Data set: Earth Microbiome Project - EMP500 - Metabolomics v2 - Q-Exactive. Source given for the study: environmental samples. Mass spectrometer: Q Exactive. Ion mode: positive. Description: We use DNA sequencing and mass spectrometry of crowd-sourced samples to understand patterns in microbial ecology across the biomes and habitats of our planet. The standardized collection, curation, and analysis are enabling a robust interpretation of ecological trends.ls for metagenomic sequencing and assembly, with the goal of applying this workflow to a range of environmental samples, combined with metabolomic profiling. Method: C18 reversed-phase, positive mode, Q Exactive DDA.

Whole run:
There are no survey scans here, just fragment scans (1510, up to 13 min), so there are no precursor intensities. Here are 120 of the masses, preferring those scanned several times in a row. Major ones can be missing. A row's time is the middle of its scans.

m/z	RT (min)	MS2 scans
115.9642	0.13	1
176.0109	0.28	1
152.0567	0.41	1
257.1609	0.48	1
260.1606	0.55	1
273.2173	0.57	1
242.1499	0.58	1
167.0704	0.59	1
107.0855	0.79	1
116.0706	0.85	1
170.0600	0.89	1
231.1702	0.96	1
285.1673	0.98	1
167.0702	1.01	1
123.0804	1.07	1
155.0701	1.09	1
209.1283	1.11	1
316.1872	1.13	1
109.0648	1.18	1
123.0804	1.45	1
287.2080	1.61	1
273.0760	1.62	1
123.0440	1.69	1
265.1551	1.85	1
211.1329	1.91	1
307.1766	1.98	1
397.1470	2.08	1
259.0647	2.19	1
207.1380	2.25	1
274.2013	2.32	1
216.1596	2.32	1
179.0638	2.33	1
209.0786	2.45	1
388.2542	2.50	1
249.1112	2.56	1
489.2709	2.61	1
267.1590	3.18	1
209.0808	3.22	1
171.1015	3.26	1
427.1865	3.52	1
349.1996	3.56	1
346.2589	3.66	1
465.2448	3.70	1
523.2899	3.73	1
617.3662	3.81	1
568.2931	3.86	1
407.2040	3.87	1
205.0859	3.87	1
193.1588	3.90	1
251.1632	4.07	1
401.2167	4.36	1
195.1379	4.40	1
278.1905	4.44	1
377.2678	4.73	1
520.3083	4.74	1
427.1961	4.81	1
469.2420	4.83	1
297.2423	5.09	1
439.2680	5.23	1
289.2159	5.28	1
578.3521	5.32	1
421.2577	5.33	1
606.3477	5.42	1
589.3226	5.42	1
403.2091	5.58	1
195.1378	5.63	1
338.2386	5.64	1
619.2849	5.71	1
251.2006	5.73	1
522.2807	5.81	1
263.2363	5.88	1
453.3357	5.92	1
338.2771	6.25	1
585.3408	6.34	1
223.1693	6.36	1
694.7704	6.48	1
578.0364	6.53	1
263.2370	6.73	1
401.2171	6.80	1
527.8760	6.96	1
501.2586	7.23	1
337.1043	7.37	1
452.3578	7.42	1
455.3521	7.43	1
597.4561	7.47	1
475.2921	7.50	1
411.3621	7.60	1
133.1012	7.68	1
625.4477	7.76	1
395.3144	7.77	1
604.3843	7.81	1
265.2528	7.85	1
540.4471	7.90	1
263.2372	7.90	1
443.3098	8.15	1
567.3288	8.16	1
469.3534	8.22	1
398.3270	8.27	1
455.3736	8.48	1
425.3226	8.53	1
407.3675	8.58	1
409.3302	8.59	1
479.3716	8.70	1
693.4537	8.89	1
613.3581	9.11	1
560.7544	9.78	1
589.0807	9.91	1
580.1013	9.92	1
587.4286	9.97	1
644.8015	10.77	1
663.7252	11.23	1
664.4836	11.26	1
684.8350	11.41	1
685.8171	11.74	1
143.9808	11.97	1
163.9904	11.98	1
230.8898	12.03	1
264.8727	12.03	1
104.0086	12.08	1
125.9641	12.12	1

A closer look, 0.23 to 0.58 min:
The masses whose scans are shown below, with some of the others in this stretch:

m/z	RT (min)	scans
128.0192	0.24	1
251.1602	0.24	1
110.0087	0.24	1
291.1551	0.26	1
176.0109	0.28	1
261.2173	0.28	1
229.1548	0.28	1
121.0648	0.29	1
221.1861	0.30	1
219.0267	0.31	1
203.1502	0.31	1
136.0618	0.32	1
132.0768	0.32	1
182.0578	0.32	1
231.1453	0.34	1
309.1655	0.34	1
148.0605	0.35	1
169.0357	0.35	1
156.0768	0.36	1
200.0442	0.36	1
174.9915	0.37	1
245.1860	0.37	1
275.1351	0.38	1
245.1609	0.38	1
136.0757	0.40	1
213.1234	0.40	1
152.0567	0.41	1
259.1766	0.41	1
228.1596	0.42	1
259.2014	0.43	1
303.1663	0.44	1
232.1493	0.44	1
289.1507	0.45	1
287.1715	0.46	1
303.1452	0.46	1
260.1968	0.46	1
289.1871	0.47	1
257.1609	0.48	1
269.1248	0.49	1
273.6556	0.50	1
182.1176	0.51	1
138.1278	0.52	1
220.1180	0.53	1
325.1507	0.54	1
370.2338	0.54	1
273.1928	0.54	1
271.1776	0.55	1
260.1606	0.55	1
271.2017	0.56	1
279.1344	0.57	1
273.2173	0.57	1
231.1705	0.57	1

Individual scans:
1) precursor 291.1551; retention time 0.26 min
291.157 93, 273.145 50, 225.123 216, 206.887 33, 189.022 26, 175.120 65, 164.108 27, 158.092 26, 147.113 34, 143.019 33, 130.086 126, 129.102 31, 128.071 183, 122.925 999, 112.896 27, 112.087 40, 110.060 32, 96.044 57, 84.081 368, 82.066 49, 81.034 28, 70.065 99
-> Ion formula C12H23N2O6+; adduct and structure open. Much of the strong signal is not assigned to this ion.

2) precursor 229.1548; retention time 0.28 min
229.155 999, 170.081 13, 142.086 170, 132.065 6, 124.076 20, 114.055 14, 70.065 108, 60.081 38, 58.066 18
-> Likely Tmap, CC(C(=O)N1CCCC1C(=O)[O-])[N+](C)(C)C (C11H21N2O3, [M]+). Confidence 0.71.
Peak formulas, by exact mass:
- 229.155 = C11H21N2O3+ precursor
- 170.081 = C8H12NO3+
- 142.086 = C7H12NO2+
- 124.076 = C7H10NO+
- 114.055 = C5H8NO2+
- 70.065 = C4H8N+ pyrrolinium (proline/pyrrolidine immonium)
- 60.081 = C3H10N+ protonated trimethylamine
- 58.066 = C3H8N+
Ranked candidates for C11H20N2O3 [M]+:
- 71% Tmap, CC(C(=O)N1CCCC1C(=O)[O-])[N+](C)(C)C
- 29% something else

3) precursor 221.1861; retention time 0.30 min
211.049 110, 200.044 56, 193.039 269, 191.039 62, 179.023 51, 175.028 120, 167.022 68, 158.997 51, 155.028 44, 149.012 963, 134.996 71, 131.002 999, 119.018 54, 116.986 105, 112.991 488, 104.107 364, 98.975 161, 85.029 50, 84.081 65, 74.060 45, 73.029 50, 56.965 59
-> Small ions: 104.107 C5H14NO+. No formula scored well. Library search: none.

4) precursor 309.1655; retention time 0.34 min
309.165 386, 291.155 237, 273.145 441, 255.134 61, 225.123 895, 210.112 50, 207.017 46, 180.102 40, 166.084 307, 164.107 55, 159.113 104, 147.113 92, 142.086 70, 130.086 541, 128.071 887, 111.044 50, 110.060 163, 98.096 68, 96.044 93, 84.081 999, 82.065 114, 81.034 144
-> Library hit: fructosyl-lysine; C12H24N2O7; [M+H]+; NC(CCCCNCC(=O)C(O)C(O)C(O)CO)C(=O)O.
Peak formulas, by exact mass:
- 309.165 = C12H25N2O7+ precursor
- 291.155 = C12H23N2O6+
- 273.145 = C12H21N2O5+
- 255.134 = C12H19N2O4+
- 225.123 = C11H17N2O3+
- 180.102 = C10H14NO2+
- 164.107 = C10H14NO+
- 159.113 = C7H15N2O2+ (*CNCCCCC(N)C(=O)O)
- 147.113 = C6H15N2O2+ (*NCCCCC(N)C(=O)O)
- 130.086 = C6H12NO2+ (*CCCCC(N)C(=O)O)
- 128.071 = C6H10NO2+
- 111.044 = C6H7O2+
- 110.060 = C6H8NO+
- 98.096 = C6H12N+
- 96.044 = C5H6NO+
- 84.081 = C5H10N+
- 82.065 = C5H8N+
- 81.034 = C5H5O+

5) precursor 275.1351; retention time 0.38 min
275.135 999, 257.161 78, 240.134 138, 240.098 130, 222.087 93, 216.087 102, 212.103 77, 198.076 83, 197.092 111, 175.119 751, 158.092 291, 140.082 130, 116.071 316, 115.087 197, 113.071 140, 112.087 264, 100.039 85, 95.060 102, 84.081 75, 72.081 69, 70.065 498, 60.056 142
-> Level 3: C10H18N4O5 | [M+H]+ | 5-carbamimidamido-2-(3-carboxypropanoylamino)pentanoic acid or isomer | C(CCCNC(=N)N)(NC(=O)CCC(=O)O)C(=O)O.
Peak formulas, by exact mass:
- 275.135 = C10H19N4O5+ precursor
- 240.098 = C10H14N3O4+
- 222.087 = C10H12N3O3+
- 216.087 = C9H14NO5+
- 212.103 = C9H14N3O3+
- 198.076 = C9H12NO4+
- 197.092 = C9H13N2O3+
- 175.119 = C6H15N4O2+
- 158.092 = C6H12N3O2+
- 140.082 = C6H10N3O+
- 116.071 = C5H10NO2+
- 112.087 = C5H10N3+
- 95.060 = C5H7N2+
- 70.065 = C4H8N+

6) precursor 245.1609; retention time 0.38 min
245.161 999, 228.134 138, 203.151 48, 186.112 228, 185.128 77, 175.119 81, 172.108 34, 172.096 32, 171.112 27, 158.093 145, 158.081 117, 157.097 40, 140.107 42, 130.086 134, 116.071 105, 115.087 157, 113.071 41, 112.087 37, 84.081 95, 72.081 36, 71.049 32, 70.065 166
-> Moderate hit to C4:0 N-Acyl Arginine, C(CCN=C(N)N)C(NC(=O)CCC)C(=O)O; C10H20N4O3 as [M+H]+. The formula is firmer than the structure.
Peak formulas, by exact mass:
- 245.161 = C10H21N4O3+ precursor
- 228.134 = C10H18N3O3+
- 186.112 = C9H16NO3+
- 185.128 = C9H17N2O2+
- 175.119 = C6H15N4O2+
- 158.093 = C6H12N3O2+
- 140.107 = C8H14NO+
- 116.071 = C5H10NO2+
- 115.087 = C5H11N2O+
- 113.071 = C5H9N2O+
- 112.087 = C5H10N3+
- 72.081 = C4H10N+
- 71.049 = C4H7O+
- 70.065 = C4H8N+

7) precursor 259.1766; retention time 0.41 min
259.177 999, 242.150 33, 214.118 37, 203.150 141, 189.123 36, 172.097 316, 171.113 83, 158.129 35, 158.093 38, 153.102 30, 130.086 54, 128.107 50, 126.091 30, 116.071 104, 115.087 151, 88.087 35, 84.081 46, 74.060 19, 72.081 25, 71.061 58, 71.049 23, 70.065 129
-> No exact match. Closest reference: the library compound, CCC(=O)NC(CCCN=C(N)N)C(=O)O ([M+H]+ 231.1452), shifted by +28.0313 (+C2H4). Ion C11H23N4O3+, neutral C11H22N4O3. The scaffold is a hypothesis.
Peak formulas, by exact mass:
- 259.177 = C11H23N4O3+ precursor
- 242.150 = C11H20N3O3+
- 214.118 = C9H16N3O3+
- 203.150 = C8H19N4O2+
- 189.123 = C8H17N2O3+
- 172.097 = C8H14NO3+
- 171.113 = C8H15N2O2+
- 158.129 = C7H16N3O+
- 158.093 = C6H12N3O2+
- 153.102 = C8H13N2O+
- 128.107 = C7H14NO+
- 126.091 = C7H12NO+
- 116.071 = C5H10NO2+
- 115.087 = C5H11N2O+
- 88.087 = C3H10N3+
- 74.060 = C3H8NO+
- 72.081 = C4H10N+
- 71.049 = C4H7O+
- 70.065 = C4H8N+

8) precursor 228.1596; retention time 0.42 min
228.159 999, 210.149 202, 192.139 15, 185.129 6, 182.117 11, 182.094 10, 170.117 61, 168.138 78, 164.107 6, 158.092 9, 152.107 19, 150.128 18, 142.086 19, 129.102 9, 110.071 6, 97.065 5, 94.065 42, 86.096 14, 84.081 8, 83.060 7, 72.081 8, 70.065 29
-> Ion C12H22NO3+, likely [M+H]+ of C12H21NO3; structure open. Confidence 0.71.
Peak formulas, by exact mass:
- 228.159 = C12H22NO3+ precursor
- 210.149 = C12H20NO2+
- 192.139 = C12H18NO+
- 182.117 = C10H16NO2+
- 170.117 = C9H16NO2+
- 168.138 = C10H18NO+
- 152.107 = C9H14NO+
- 150.128 = C10H16N+
- 142.086 = C7H12NO2+
- 94.065 = C6H8N+
- 86.096 = C5H12N+
- 84.081 = C5H10N+
- 72.081 = C4H10N+
- 70.065 = C4H8N+

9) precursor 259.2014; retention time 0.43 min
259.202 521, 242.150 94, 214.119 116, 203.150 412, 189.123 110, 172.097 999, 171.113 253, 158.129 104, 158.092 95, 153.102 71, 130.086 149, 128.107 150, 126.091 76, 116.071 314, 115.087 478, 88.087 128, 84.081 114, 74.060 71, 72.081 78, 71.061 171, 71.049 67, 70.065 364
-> Best ion formula, uncertain: C13H27N2O3+. Confidence 0.52.
Peak formulas, by exact mass:
- 259.202 = C13H27N2O3+ precursor
- 189.123 = C8H17N2O3+
- 172.097 = C8H14NO3+
- 171.113 = C8H15N2O2+
- 130.086 = C6H12NO2+
- 128.107 = C7H14NO+
- 126.091 = C7H12NO+
- 116.071 = C5H10NO2+
- 115.087 = C5H11N2O+
- 84.081 = C5H10N+
- 74.060 = C3H8NO+
- 72.081 = C4H10N+
- 71.061 = C3H7N2+
- 71.049 = C4H7O+
- 70.065 = C4H8N+

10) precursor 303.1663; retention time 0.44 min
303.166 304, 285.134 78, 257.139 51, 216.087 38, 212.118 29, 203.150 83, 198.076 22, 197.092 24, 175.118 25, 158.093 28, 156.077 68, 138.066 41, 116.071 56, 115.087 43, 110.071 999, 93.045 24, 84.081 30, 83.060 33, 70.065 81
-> Best ion formula, uncertain: C12H23N4O5+. This ion alone may not settle the call. Confidence 0.78.
Peak formulas, by exact mass:
- 303.166 = C12H23N4O5+ precursor
- 203.150 = C8H19N4O2+
- 156.077 = C6H10N3O2+
- 138.066 = C6H8N3O+
- 116.071 = C5H10NO2+
- 115.087 = C5H11N2O+
- 110.071 = C5H8N3+
- 70.065 = C4H8N+

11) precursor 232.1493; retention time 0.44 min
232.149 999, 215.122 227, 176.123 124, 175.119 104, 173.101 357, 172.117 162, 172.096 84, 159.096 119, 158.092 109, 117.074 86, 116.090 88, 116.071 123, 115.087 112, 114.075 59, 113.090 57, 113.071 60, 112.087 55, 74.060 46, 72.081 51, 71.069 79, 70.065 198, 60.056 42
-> Neutral losses: NH3 to 215.122. Small ions: 115.087 C5H11N2O+, 113.071 C5H9N2O+, 112.087 C5H10N3+, 74.060 C3H8NO+, 72.081 C4H10N+, 70.065 C4H8N+. No formula scored well. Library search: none.

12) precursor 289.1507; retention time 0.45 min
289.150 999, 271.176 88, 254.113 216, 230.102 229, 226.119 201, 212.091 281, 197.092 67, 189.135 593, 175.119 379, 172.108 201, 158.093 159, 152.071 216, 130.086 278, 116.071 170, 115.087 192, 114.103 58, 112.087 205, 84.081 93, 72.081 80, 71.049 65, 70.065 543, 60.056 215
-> Ion C11H21N4O5+, likely [M+H]+ of C11H20N4O5; structure open. Confidence 0.83. Likely class: Carboxylic acids and derivatives.
Peak formulas, by exact mass:
- 289.150 = C11H21N4O5+ precursor
- 254.113 = C11H16N3O4+
- 230.102 = C10H16NO5+
- 226.119 = C10H16N3O3+
- 212.091 = C10H14NO4+
- 197.092 = C9H13N2O3+
- 189.135 = C7H17N4O2+
- 175.119 = C6H15N4O2+
- 172.108 = C7H14N3O2+
- 158.093 = C6H12N3O2+
- 152.071 = C8H10NO2+
- 130.086 = C6H12NO2+
- 116.071 = C5H10NO2+
- 115.087 = C5H11N2O+
- 114.103 = C5H12N3+
- 112.087 = C5H10N3+
- 84.081 = C5H10N+
- 72.081 = C4H10N+
- 71.049 = C4H7O+
- 70.065 = C4H8N+

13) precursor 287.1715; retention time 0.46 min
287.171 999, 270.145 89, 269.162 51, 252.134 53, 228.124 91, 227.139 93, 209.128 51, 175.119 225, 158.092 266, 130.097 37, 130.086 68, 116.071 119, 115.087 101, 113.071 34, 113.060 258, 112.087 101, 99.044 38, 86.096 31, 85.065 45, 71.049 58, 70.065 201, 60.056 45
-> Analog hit: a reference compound | CCC=CC(=O)NC(CCCNC(=N)N)C(=O)O | [M+H]+ | delta +30.0106 | +CH2O. Ion C12H23N4O4+, neutral C12H22N4O4. Treat the relationship as a lead only.
Peak formulas, by exact mass:
- 287.171 = C12H23N4O4+ precursor
- 270.145 = C12H20N3O4+
- 228.124 = C11H18NO4+
- 227.139 = C11H19N2O3+
- 209.128 = C11H17N2O2+
- 175.119 = C6H15N4O2+
- 158.092 = C6H12N3O2+
- 130.097 = C5H12N3O+
- 130.086 = C6H12NO2+
- 116.071 = C5H10NO2+
- 115.087 = C5H11N2O+
- 113.071 = C5H9N2O+
- 113.060 = C6H9O2+
- 112.087 = C5H10N3+
- 99.044 = C5H7O2+
- 85.065 = C5H9O+
- 71.049 = C4H7O+
- 70.065 = C4H8N+

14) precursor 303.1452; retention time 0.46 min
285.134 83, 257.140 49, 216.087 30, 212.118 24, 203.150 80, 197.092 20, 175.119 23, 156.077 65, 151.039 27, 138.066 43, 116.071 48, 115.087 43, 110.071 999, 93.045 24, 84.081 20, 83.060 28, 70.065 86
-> Tentatively Histidinyl-Phenylalanine, NC(Cc1cnc[nH]1)C(=O)NC(Cc1ccccc1)C(=O)O or a related isomer (C15H18N4O3, [M+H]+). Confidence 0.51. Likely class: Carboxylic acids and derivatives.
Peak formulas, by exact mass:
- 285.134 = C15H17N4O2+
- 257.140 = C14H17N4O+
- 156.077 = C6H10N3O2+
- 138.066 = C6H8N3O+
- 116.071 = C5H10NO2+
- 115.087 = C5H11N2O+
- 110.071 = C5H8N3+
- 70.065 = C4H8N+
Ranked candidates for C15H18N4O3 [M+H]+:
- 17% Histidinyl-Phenylalanine, NC(Cc1cnc[nH]1)C(=O)NC(Cc1ccccc1)C(=O)O
- 5% Phe-his, NC(Cc1ccccc1)C(=O)NC(Cc1cnc[nH]1)C(=O)O
- 78% something else

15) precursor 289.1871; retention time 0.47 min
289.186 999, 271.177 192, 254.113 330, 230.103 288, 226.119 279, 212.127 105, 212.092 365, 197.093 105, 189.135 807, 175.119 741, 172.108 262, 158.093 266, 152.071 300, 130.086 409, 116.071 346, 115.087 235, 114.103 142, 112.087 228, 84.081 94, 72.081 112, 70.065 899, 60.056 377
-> Ion C12H25N4O4+, likely [M+H]+ of C12H24N4O4; structure open. Confidence 0.74.
Peak formulas, by exact mass:
- 289.186 = C12H25N4O4+ precursor
- 271.177 = C12H23N4O3+
- 226.119 = C10H16N3O3+
- 212.127 = C9H16N4O2+•
- 197.093 = C9H13N2O3+
- 189.135 = C7H17N4O2+
- 175.119 = C6H15N4O2+
- 172.108 = C7H14N3O2+
- 158.093 = C6H12N3O2+
- 152.071 = C8H10NO2+
- 130.086 = C6H12NO2+
- 116.071 = C5H10NO2+
- 115.087 = C5H11N2O+
- 114.103 = C5H12N3+
- 112.087 = C5H10N3+
- 84.081 = C5H10N+
- 72.081 = C4H10N+
- 70.065 = C4H8N+
Ranked candidates for C12H24N4O4 [M+H]+:
- 16% CCCC(O)CC(=O)NC(CCCNC(=N)N)C(=O)O (in silico)
- 84% something else

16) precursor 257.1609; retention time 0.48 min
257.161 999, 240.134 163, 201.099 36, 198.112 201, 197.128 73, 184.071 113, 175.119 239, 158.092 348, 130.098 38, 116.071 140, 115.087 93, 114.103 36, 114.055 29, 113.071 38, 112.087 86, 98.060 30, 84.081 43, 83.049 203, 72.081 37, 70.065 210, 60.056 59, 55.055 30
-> Level 3: C11H20N4O3 | [M+H]+ | OC(=O)C(CCCNC(=N)N)NC(=O)C=CCC or isomer.
Peak formulas, by exact mass:
- 257.161 = C11H21N4O3+ precursor
- 240.134 = C11H18N3O3+
- 198.112 = C10H16NO3+
- 197.128 = C10H17N2O2+
- 175.119 = C6H15N4O2+
- 158.092 = C6H12N3O2+
- 130.098 = C5H12N3O+
- 116.071 = C5H10NO2+
- 115.087 = C5H11N2O+
- 114.103 = C5H12N3+
- 113.071 = C5H9N2O+
- 112.087 = C5H10N3+
- 98.060 = C5H8NO+
- 83.049 = C5H7O+
- 72.081 = C4H10N+
- 70.065 = C4H8N+
- 55.055 = C4H7+

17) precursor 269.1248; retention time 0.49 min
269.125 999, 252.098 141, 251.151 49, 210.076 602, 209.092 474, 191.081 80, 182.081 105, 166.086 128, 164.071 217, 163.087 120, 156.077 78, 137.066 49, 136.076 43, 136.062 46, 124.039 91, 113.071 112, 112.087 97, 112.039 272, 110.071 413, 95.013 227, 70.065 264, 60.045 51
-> Ion C11H17N4O4+, likely [M+H]+ of C11H16N4O4; structure open. Confidence 0.91.
Peak formulas, by exact mass:
- 269.125 = C11H17N4O4+ precursor
- 252.098 = C11H14N3O4+
- 210.076 = C10H12NO4+
- 209.092 = C10H13N2O3+
- 191.081 = C10H11N2O2+
- 182.081 = C9H12NO3+
- 166.086 = C9H12NO2+
- 164.071 = C9H10NO2+
- 163.087 = C9H11N2O+
- 156.077 = C6H10N3O2+
- 136.076 = C8H10NO+
- 124.039 = C6H6NO2+
- 113.071 = C5H9N2O+
- 112.087 = C5H10N3+
- 112.039 = C5H6NO2+
- 110.071 = C5H8N3+
- 95.013 = C5H3O2+
- 70.065 = C4H8N+
- 60.045 = C2H6NO+
Ranked candidates for C11H16N4O4 [M+H]+:
- 25% N=C(N)NCCCC(NC(=O)c1ccco1)C(=O)O (in silico)
- 75% something else

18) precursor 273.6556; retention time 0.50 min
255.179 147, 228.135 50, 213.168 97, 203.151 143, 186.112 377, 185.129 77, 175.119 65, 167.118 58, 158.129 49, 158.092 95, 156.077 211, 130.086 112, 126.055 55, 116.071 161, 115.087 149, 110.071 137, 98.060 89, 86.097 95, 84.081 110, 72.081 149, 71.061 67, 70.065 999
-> Small ions: 72.081 C4H10N+, 71.061 C3H7N2+, 70.065 C4H8N+. No formula scored well. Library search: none.

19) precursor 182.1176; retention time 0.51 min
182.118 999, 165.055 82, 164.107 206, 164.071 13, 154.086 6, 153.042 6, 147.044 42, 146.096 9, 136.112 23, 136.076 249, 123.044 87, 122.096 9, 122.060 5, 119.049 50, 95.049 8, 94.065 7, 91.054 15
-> Ion C10H16NO2+, likely [M+H]+ of C10H15NO2; structure open. Confidence 0.92.
Peak formulas, by exact mass:
- 182.118 = C10H16NO2+ precursor
- 164.107 = C10H14NO+
- 136.112 = C9H14N+
- 136.076 = C8H10NO+
- 123.044 = C7H7O2+
- 119.049 = C8H7O+
- 91.054 = C7H7+
Ranked candidates for C10H15NO2 [M+H]+:
- 19% Etilefrine, CCNCC(O)c1cccc(O)c1
- 81% something else

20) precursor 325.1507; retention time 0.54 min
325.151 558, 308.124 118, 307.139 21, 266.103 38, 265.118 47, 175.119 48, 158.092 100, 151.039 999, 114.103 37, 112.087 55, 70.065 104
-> [M+H]+ of C14H20N4O5; probably herdmanine G, COc1cc(C(=O)NC(CCCNC(=N)N)C(=O)O)ccc1O or a near isomer. Confidence 0.79. Likely class: Carboxylic acids and derivatives.
Peak formulas, by exact mass:
- 325.151 = C14H21N4O5+ precursor
- 308.124 = C14H18N3O5+
- 265.118 = C13H17N2O4+
- 175.119 = C6H15N4O2+
- 158.092 = C6H12N3O2+
- 151.039 = C8H7O3+
- 112.087 = C5H10N3+
- 70.065 = C4H8N+
Ranked candidates for C14H20N4O5 [M+H]+:
- 20% herdmanine G, COc1cc(C(=O)NC(CCCNC(=N)N)C(=O)O)ccc1O
- 6% COc1cc(C(=O)NC(=N)NCCCC(N)C(=O)O)ccc1O
- 74% something else

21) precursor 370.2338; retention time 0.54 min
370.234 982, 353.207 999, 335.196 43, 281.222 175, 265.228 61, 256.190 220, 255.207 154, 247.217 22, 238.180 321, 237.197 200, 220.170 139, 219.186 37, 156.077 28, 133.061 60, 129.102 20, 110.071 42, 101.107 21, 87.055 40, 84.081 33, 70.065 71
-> Ion C18H32N3O5+, likely [M+H]+ of C18H31N3O5; structure open. Confidence 0.71.
Peak formulas, by exact mass:
- 370.234 = C18H32N3O5+ precursor
- 353.207 = C18H29N2O5+
- 335.196 = C18H27N2O4+
- 281.222 = C16H29N2O2+
- 265.228 = C16H29N2O+
- 256.190 = C14H26NO3+
- 255.207 = C14H27N2O2+
- 238.180 = C14H24NO2+
- 237.197 = C14H25N2O+
- 220.170 = C14H22NO+
- 133.061 = C4H9N2O3+
- 110.071 = C5H8N3+
- 70.065 = C4H8N+

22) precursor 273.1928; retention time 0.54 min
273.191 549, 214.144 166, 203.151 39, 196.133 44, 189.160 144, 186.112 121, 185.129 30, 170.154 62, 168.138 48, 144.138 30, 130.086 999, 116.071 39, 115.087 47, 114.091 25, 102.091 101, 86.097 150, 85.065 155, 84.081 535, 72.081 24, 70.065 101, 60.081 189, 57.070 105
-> Ion C12H25N4O3+, likely [M+H]+ of C12H24N4O3; structure open. This scan alone may not settle the call. Confidence 0.85.
Peak formulas, by exact mass:
- 273.191 = C12H25N4O3+ precursor
- 214.144 = C11H20NO3+
- 196.133 = C11H18NO2+
- 189.160 = C9H21N2O2+
- 186.112 = C9H16NO3+
- 170.154 = C10H20NO+
- 168.138 = C10H18NO+
- 130.086 = C6H12NO2+
- 115.087 = C5H11N2O+
- 102.091 = C5H12NO+
- 86.097 = C5H12N+
- 85.065 = C5H9O+
- 84.081 = C5H10N+
- 70.065 = C4H8N+
- 60.081 = C3H10N+
- 57.070 = C4H9+
Ranked candidates for C12H24N4O3 [M+H]+:
- 7% CCCC(=O)NC(CCCNC(=NC)NC)C(=O)O
- 3% CCCC(=O)NC(CCCNC(=N)N(C)C)C(=O)O (in silico)
- 90% something else

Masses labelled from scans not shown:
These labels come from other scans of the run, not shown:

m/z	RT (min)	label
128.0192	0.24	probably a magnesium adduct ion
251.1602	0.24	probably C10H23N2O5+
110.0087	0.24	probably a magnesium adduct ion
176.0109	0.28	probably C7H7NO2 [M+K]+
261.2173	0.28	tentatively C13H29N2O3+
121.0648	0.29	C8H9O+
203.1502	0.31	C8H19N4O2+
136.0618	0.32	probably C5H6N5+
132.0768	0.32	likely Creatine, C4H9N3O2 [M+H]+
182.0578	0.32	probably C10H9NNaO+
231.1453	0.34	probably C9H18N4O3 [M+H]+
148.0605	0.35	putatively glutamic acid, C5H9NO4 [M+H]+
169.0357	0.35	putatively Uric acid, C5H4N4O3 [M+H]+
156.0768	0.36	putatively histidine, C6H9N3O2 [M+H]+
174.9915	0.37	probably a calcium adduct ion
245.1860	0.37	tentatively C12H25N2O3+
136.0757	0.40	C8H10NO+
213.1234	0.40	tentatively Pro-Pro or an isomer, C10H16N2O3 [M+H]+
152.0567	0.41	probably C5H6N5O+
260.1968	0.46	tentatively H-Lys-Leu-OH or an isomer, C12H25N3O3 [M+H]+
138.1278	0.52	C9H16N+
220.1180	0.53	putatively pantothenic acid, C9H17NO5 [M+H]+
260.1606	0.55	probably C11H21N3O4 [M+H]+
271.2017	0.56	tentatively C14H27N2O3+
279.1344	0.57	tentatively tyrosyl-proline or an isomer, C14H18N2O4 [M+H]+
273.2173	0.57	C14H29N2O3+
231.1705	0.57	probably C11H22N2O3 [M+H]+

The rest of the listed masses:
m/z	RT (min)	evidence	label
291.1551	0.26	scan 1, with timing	probably [M+H-H2O]+ of the molecule that gives 309.1655 (putatively fructosyl-lysine)
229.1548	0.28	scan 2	likely Tmap, C11H21N2O3 [M]+
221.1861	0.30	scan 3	unknown
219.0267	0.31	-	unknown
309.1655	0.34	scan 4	putatively fructosyl-lysine, C12H24N2O7 [M+H]+
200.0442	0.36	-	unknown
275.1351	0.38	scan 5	tentatively 5-carbamimidamido-2-(3-carboxypropanoylamino)pentanoic acid or an isomer, C10H18N4O5 [M+H]+
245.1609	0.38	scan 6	tentatively C4:0 N-Acyl Arginine or an isomer, C10H20N4O3 [M+H]+
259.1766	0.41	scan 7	probably C11H22N4O3 [M+H]+
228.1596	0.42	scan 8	probably C12H21NO3 [M+H]+
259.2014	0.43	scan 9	tentatively C13H27N2O3+
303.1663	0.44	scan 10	tentatively C12H23N4O5+
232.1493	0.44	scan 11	unknown
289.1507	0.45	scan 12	probably C11H20N4O5 [M+H]+
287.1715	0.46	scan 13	probably C12H22N4O4 [M+H]+
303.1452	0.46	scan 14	tentatively Histidinyl-Phenylalanine or an isomer, C15H18N4O3 [M+H]+
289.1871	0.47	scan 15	probably C12H24N4O4 [M+H]+
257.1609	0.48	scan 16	tentatively CCC=CC(=O)NC(CCCNC(=N)N)C(=O)O or an isomer, C11H20N4O3 [M+H]+
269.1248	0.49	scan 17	probably C11H16N4O4 [M+H]+
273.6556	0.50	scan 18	unknown
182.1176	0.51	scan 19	probably C10H15NO2 [M+H]+
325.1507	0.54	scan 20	likely herdmanine G or an isomer, C14H20N4O5 [M+H]+
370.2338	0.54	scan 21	probably C18H31N3O5 [M+H]+
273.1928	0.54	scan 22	probably C12H24N4O3 [M+H]+
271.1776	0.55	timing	probably [M+H-H2O]+ of the molecule that gives 289.1871 (C12H24N4O4)

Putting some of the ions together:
- At 0.34 min, 2 masses probably come from one molecule, putatively fructosyl-lysine (C12H24N2O7): 309.1655 [M+H]+ and 291.1551 [M+H-H2O]+.
- At 0.47 min, 2 masses probably come from one molecule, C12H24N4O4: 289.1871 [M+H]+ and 271.1776 [M+H-H2O]+.